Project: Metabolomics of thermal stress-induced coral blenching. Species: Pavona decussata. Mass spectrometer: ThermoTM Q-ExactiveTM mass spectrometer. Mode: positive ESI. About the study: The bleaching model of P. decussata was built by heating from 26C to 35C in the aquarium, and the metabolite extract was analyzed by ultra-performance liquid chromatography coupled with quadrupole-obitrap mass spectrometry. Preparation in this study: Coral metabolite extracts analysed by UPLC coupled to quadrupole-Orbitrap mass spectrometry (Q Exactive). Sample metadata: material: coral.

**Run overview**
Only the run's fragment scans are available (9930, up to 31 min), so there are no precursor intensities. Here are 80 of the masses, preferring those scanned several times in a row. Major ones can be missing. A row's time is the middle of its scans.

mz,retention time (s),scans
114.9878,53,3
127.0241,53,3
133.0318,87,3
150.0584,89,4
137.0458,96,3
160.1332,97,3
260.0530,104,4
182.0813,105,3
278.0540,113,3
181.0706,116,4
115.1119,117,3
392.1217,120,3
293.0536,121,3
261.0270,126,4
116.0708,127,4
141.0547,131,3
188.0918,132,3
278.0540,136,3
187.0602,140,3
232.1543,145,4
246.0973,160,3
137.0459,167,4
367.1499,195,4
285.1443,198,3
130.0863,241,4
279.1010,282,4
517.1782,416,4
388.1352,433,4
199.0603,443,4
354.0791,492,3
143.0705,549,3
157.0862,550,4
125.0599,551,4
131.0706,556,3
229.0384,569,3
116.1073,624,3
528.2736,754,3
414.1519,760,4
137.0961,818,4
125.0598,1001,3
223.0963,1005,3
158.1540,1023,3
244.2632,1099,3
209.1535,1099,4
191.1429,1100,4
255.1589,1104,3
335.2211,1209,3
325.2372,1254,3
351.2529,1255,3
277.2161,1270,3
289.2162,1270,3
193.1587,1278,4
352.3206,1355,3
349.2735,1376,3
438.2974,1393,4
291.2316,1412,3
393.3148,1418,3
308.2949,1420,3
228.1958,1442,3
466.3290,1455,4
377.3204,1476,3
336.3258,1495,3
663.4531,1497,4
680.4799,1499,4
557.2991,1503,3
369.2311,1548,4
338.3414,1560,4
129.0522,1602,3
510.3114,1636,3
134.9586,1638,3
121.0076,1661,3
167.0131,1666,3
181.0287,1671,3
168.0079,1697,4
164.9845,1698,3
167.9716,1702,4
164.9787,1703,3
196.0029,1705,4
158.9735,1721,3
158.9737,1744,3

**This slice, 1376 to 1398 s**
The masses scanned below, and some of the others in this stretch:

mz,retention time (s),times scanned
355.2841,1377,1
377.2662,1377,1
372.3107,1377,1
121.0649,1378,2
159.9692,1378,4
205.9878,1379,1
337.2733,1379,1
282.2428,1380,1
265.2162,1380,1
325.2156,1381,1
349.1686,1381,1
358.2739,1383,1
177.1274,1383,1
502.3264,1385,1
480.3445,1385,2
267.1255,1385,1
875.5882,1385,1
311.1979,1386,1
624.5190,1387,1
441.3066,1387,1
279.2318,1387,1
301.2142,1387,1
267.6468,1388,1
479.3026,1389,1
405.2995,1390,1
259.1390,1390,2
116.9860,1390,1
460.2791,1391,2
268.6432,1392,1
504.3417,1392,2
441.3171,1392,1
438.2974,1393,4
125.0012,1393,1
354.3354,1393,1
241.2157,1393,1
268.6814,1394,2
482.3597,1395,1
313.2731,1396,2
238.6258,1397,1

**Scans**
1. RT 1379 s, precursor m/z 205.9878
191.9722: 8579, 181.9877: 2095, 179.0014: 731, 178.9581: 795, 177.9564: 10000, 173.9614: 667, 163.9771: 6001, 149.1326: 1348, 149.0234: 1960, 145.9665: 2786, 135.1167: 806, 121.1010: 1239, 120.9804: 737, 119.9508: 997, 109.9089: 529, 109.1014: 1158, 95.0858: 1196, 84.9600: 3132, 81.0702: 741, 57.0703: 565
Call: Likely inorganic or metal-containing ion.

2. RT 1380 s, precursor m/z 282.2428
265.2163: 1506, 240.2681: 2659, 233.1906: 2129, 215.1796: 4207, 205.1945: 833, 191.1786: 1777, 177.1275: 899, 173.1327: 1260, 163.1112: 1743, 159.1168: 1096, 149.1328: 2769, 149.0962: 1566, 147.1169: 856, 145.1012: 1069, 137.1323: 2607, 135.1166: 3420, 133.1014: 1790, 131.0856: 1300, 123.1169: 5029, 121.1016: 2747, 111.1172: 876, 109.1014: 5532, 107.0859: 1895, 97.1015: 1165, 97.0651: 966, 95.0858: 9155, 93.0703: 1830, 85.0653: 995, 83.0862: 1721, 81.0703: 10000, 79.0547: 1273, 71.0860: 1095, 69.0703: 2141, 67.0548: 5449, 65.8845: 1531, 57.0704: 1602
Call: A weak lead: FA 16:3 methyl ester, C17H28O2, [M+NH4]+.
Peak formulas, by exact mass: 57.0704 = C4H9+ | 67.0548 = C5H7+ | 69.0703 = C5H9+ | 71.0860 = C5H11+ | 79.0547 = C6H7+ | 81.0703 = C6H9+ | 83.0862 = C6H11+ | 85.0653 = C5H9O+ | 93.0703 = C7H9+ | 95.0858 = C7H11+ | 97.0651 = C6H9O+ | 97.1015 = C7H13+ | 107.0859 = C8H11+ | 109.1014 = C8H13+ | 111.1172 = C8H15+ | 121.1016 = C9H13+ | 123.1169 = C9H15+ | 131.0856 = C10H11+ | 133.1014 = C10H13+ | 135.1166 = C10H15+ | 137.1323 = C10H17+ | 145.1012 = C11H13+ | 147.1169 = C11H15+ | 149.0962 = C10H13O+ | 149.1328 = C11H17+ | 205.1945 = C15H25+ (loss of C2H7NO2) | 215.1796 = C16H23+ | 233.1906 = C16H25O+ | 265.2163 = C17H29O2+ (loss of NH3)

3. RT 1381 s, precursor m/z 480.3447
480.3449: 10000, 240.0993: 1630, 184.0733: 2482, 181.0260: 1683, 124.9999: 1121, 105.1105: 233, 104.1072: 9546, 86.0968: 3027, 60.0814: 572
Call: Composition C24H51NO6P+; not identified further. Class: Glycerophospholipids.
Peak formulas, by exact mass: 60.0814 = C3H10N+ | 86.0968 = C5H12N+ | 104.1072 = C5H14NO+ | 124.9999 = C2H6O4P+ | 181.0260 = C5H10O5P+ | 184.0733 = C5H15NO4P+ | 240.0993 = C8H19NO5P+ | 480.3449 = precursor

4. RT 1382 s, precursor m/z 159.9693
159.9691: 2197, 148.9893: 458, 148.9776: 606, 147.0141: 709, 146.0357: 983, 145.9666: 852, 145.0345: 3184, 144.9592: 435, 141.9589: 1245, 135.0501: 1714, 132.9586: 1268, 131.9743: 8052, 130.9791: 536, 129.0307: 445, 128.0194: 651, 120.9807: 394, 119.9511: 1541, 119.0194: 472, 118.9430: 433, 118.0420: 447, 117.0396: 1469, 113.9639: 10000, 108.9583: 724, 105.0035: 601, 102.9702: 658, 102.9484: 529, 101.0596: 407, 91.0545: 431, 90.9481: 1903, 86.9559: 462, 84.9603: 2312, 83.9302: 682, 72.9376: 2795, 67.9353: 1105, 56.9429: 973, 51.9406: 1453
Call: Likely inorganic or metal-containing ion.

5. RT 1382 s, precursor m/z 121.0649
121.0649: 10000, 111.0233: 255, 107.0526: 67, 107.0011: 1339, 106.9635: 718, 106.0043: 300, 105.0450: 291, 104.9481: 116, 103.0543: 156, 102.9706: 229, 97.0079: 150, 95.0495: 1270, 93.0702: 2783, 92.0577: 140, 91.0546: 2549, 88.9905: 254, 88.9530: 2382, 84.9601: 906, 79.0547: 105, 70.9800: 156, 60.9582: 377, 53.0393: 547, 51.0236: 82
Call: Composition C8H9O+; not identified further.
Peak formulas, by exact mass: 53.0393 = C4H5+ (loss of C4H4O) | 91.0546 = C7H7+ (loss of CH2O) | 93.0702 = C7H9+ (loss of CO) | 95.0495 = C6H7O+ (loss of C2H2) | 103.0543 = C8H7+ (loss of H2O) | 121.0649 = precursor

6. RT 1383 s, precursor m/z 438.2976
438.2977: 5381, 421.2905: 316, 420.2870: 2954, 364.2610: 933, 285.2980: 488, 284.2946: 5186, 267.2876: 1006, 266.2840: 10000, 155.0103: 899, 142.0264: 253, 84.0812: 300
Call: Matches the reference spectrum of LPE O-16:1: C21H44NO6P, ion [M+H]+. The chain is known only by its carbons and double bonds.
Peak formulas, by exact mass: 84.0812 = C5H10N+ | 142.0264 = C2H9NO4P+ | 155.0103 = C3H8O5P+ | 266.2840 = C18H36N+ | 284.2946 = C18H38NO+ | 364.2610 = C18H39NO4P+ (loss of C3H6O2) | 420.2870 = C21H43NO5P+ (loss of H2O) | 438.2977 = precursor

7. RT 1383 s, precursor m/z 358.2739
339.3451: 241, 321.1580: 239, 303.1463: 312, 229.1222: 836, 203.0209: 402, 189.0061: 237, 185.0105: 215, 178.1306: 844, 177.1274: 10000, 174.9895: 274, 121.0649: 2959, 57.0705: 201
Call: [M+NH4]+ of C23H32O2, probably 2,2`-Methylenebis(6-tert-butyl-p-cresol), Cc1cc(Cc2cc(C)cc(C(C)(C)C)c2O)c(O)c(C(C)(C)C)c1. Class: Benzene and substituted derivatives.
Candidates for C23H32O2 [M+NH4]+, with the chance of each: 2,2`-Methylenebis(6-tert-butyl-p-cresol), Cc1cc(Cc2cc(C)cc(C(C)(C)C)c2O)c(O)c(C(C)(C)C)c1: 0.72 | other: 0.28
Peak formulas, by exact mass: 121.0649 = C8H9O+ | 177.1274 = C12H17O+ (piece *Cc1cc(C)cc(C(C)(C)C)c1O) | 229.1222 = C15H17O2+

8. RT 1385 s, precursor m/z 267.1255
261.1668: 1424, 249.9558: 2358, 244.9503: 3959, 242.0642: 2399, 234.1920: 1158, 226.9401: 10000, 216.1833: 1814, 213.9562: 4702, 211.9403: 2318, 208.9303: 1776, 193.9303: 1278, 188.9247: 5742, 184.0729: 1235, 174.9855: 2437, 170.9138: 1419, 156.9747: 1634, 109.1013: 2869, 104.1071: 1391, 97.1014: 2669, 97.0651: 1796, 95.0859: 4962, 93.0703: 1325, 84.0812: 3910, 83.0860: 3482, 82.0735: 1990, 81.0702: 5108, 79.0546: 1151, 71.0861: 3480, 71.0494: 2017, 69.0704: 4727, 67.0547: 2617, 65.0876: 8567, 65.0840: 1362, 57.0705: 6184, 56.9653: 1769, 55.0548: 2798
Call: Small ions: 109.1013 C8H13+, 97.1014 C7H13+, 97.0651 C6H9O+, 95.0859 C7H11+, 93.0703 C7H9+, 84.0812 C5H10N+, 83.0860 C6H11+, 81.0702 C6H9+, 79.0546 C6H7+, 71.0861 C5H11+, 71.0494 C4H7O+, 69.0704 C5H9+, 67.0547 C5H7+, 57.0705 C4H9+, 55.0548 C4H7+. Often a marker: 84.0812 (lysine or pipecolate immonium); isomers are possible.

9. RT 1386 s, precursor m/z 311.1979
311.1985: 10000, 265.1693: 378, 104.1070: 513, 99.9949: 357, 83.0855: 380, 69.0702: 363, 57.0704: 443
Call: Composition C19H28NaO2+; not identified further. Another ion of the same compound would help confirm this.

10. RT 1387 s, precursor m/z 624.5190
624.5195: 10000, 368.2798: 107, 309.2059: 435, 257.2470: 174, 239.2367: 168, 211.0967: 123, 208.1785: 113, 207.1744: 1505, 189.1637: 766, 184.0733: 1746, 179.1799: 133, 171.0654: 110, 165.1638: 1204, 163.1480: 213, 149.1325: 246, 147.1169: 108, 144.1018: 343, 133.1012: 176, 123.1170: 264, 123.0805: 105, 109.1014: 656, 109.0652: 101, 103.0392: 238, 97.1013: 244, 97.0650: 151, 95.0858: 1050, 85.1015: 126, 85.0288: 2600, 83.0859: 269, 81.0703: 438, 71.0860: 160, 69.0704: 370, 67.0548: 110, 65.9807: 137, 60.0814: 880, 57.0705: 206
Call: Small ions: 165.1638 C12H21+, 163.1480 C12H19+, 149.1325 C11H17+, 144.1018 C7H14NO2+, 133.1012 C10H13+, 123.1170 C9H15+, 109.1014 C8H13+, 103.0392 C4H7O3+, 97.1013 C7H13+, 97.0650 C6H9O+, 95.0858 C7H11+, 85.0288 C4H5O2+, 83.0859 C6H11+, 81.0703 C6H9+, 71.0860 C5H11+, 69.0704 C5H9+, 60.0814 C3H10N+, 57.0705 C4H9+. Often a marker: 85.0288 (the acylcarnitine marker); isomers are possible.

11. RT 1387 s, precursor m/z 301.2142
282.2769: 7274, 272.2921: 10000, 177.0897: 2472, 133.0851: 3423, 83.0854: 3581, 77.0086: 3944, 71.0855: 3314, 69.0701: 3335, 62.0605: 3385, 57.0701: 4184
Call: Composition C18H30NaO2+; not identified further. Another ion of the same compound would help confirm this.

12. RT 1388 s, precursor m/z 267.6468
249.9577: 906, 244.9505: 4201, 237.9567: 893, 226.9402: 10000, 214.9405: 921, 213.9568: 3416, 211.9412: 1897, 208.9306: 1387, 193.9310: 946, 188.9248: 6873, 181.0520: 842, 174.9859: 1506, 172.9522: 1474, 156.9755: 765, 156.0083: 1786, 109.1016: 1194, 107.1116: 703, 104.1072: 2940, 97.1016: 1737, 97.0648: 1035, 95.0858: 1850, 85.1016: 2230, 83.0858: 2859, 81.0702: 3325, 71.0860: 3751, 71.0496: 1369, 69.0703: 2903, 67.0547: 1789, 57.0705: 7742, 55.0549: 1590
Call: Small ions: 67.0547 C5H7+, 57.0705 C4H9+, 55.0549 C4H7+.

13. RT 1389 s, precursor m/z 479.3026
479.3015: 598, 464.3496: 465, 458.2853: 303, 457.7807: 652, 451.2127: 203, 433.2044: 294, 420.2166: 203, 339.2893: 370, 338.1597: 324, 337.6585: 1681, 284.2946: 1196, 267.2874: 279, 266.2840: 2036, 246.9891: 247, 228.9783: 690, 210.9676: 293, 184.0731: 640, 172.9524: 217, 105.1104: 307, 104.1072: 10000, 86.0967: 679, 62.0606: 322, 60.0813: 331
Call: Small ions: 104.1072 C5H14NO+, 86.0967 C5H12N+. Often a marker: 104.1072 (choline); isomers are possible.

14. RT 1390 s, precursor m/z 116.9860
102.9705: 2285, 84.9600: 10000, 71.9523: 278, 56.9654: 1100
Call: Likely inorganic or metal-containing ion.

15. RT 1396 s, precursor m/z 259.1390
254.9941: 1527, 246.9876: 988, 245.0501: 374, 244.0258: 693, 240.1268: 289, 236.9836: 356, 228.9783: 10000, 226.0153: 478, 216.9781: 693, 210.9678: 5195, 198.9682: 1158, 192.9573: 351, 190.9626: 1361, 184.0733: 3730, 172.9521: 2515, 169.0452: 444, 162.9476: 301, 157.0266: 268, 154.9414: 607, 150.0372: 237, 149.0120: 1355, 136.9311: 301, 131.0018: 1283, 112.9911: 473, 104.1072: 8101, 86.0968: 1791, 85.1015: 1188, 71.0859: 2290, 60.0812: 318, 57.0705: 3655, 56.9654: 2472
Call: Small ions: 104.1072 C5H14NO+, 86.0968 C5H12N+, 57.0705 C4H9+. Often a marker: 104.1072 (choline); isomers are possible.

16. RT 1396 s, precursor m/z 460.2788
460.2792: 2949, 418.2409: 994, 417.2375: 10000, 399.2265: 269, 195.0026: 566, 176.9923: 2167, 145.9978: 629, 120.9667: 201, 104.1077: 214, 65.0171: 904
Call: This mass peaks at the same time as that of scan 6, and the two masses fit one molecule, C21H44NO6P, as [M+H]+ there and [M+Na]+ here. A weak lead: LPE O-16:1, C21H44NO6P, [M+Na]+.
Peak formulas, by exact mass: 145.9978 = C2H6NNaO3P+ | 176.9923 = C3H7NaO5P+ | 195.0026 = C3H9NaO6P+ | 417.2375 = C19H39NaO6P+ (loss of C2H5N) | 460.2792 = precursor

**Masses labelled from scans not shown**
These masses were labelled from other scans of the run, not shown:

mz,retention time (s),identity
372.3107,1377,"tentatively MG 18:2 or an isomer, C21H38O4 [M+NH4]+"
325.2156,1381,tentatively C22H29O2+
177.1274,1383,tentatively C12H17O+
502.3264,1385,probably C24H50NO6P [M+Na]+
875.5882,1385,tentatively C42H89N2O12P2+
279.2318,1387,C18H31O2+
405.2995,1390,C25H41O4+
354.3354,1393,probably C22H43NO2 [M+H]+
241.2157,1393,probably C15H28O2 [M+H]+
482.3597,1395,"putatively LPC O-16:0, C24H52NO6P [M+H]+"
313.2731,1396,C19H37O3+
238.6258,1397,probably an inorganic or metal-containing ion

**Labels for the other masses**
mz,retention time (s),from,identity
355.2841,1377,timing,probably [M+H]+ of the molecule that gives 372.3107 (tentatively MG 18:2 or an isomer)
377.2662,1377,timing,probably [M+Na]+ of the molecule that gives 372.3107 (tentatively MG 18:2 or an isomer)
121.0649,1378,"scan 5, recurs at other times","C8H9O+ (perhaps background, or a peak's tail)"
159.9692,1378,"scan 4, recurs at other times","probably an inorganic or metal-containing ion (perhaps background, or a peak's tail)"
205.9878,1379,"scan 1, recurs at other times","probably an inorganic or metal-containing ion (perhaps background, or a peak's tail)"
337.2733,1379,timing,probably [M+H-H2O]+ of the molecule that gives 372.3107 (tentatively MG 18:2 or an isomer)
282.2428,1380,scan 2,"tentatively FA 16:3 methyl ester, C17H28O2 [M+NH4]+"
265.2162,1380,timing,probably [M+H]+ of the molecule that gives 282.2428 (tentatively FA 16:3 methyl ester)
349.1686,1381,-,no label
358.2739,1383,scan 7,"likely 2,2`-Methylenebis(6-tert-butyl-p-cresol), C23H32O2 [M+NH4]+, usually a lab contaminant"
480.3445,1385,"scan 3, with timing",probably [M+H]+ of the molecule that gives 502.3264 (C24H50NO6P)
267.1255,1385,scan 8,no label
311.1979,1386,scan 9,probably C19H28NaO2+
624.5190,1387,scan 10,no label
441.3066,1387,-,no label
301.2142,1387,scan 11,probably C18H30NaO2+
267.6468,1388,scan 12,no label
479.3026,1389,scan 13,no label
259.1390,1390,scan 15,no label
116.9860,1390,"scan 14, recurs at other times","probably an inorganic or metal-containing ion (perhaps background, or a peak's tail)"
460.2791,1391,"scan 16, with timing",probably [M+Na]+ of the molecule that gives 438.2974 (putatively LPE O-16:1)
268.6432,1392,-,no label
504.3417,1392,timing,probably [M+Na]+ of the molecule that gives 482.3597 (putatively LPC O-16:0)
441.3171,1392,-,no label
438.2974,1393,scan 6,"putatively LPE O-16:1, C21H44NO6P [M+H]+"
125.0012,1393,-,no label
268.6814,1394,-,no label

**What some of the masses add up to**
- At 1377 s, 4 masses probably come from one molecule, tentatively MG 18:2 or an isomer (C21H38O4): 372.3107 [M+NH4]+, 355.2841 [M+H]+, 377.2662 [M+Na]+ and 337.2733 [M+H-H2O]+.
- At 1380 s, 2 masses probably come from one molecule, tentatively FA 16:3 methyl ester (C17H28O2): 282.2428 [M+NH4]+ and 265.2162 [M+H]+.
- At 1385 s, 2 masses probably come from one molecule, C24H50NO6P: 502.3264 [M+Na]+ and 480.3445 [M+H]+.
- At 1393 s, 2 masses probably come from one molecule, putatively LPE O-16:1 (C21H44NO6P): 438.2974 [M+H]+ and 460.2791 [M+Na]+.
- At 1395 s, 2 masses probably come from one molecule, putatively LPC O-16:0 (C24H52NO6P): 482.3597 [M+H]+ and 504.3417 [M+Na]+.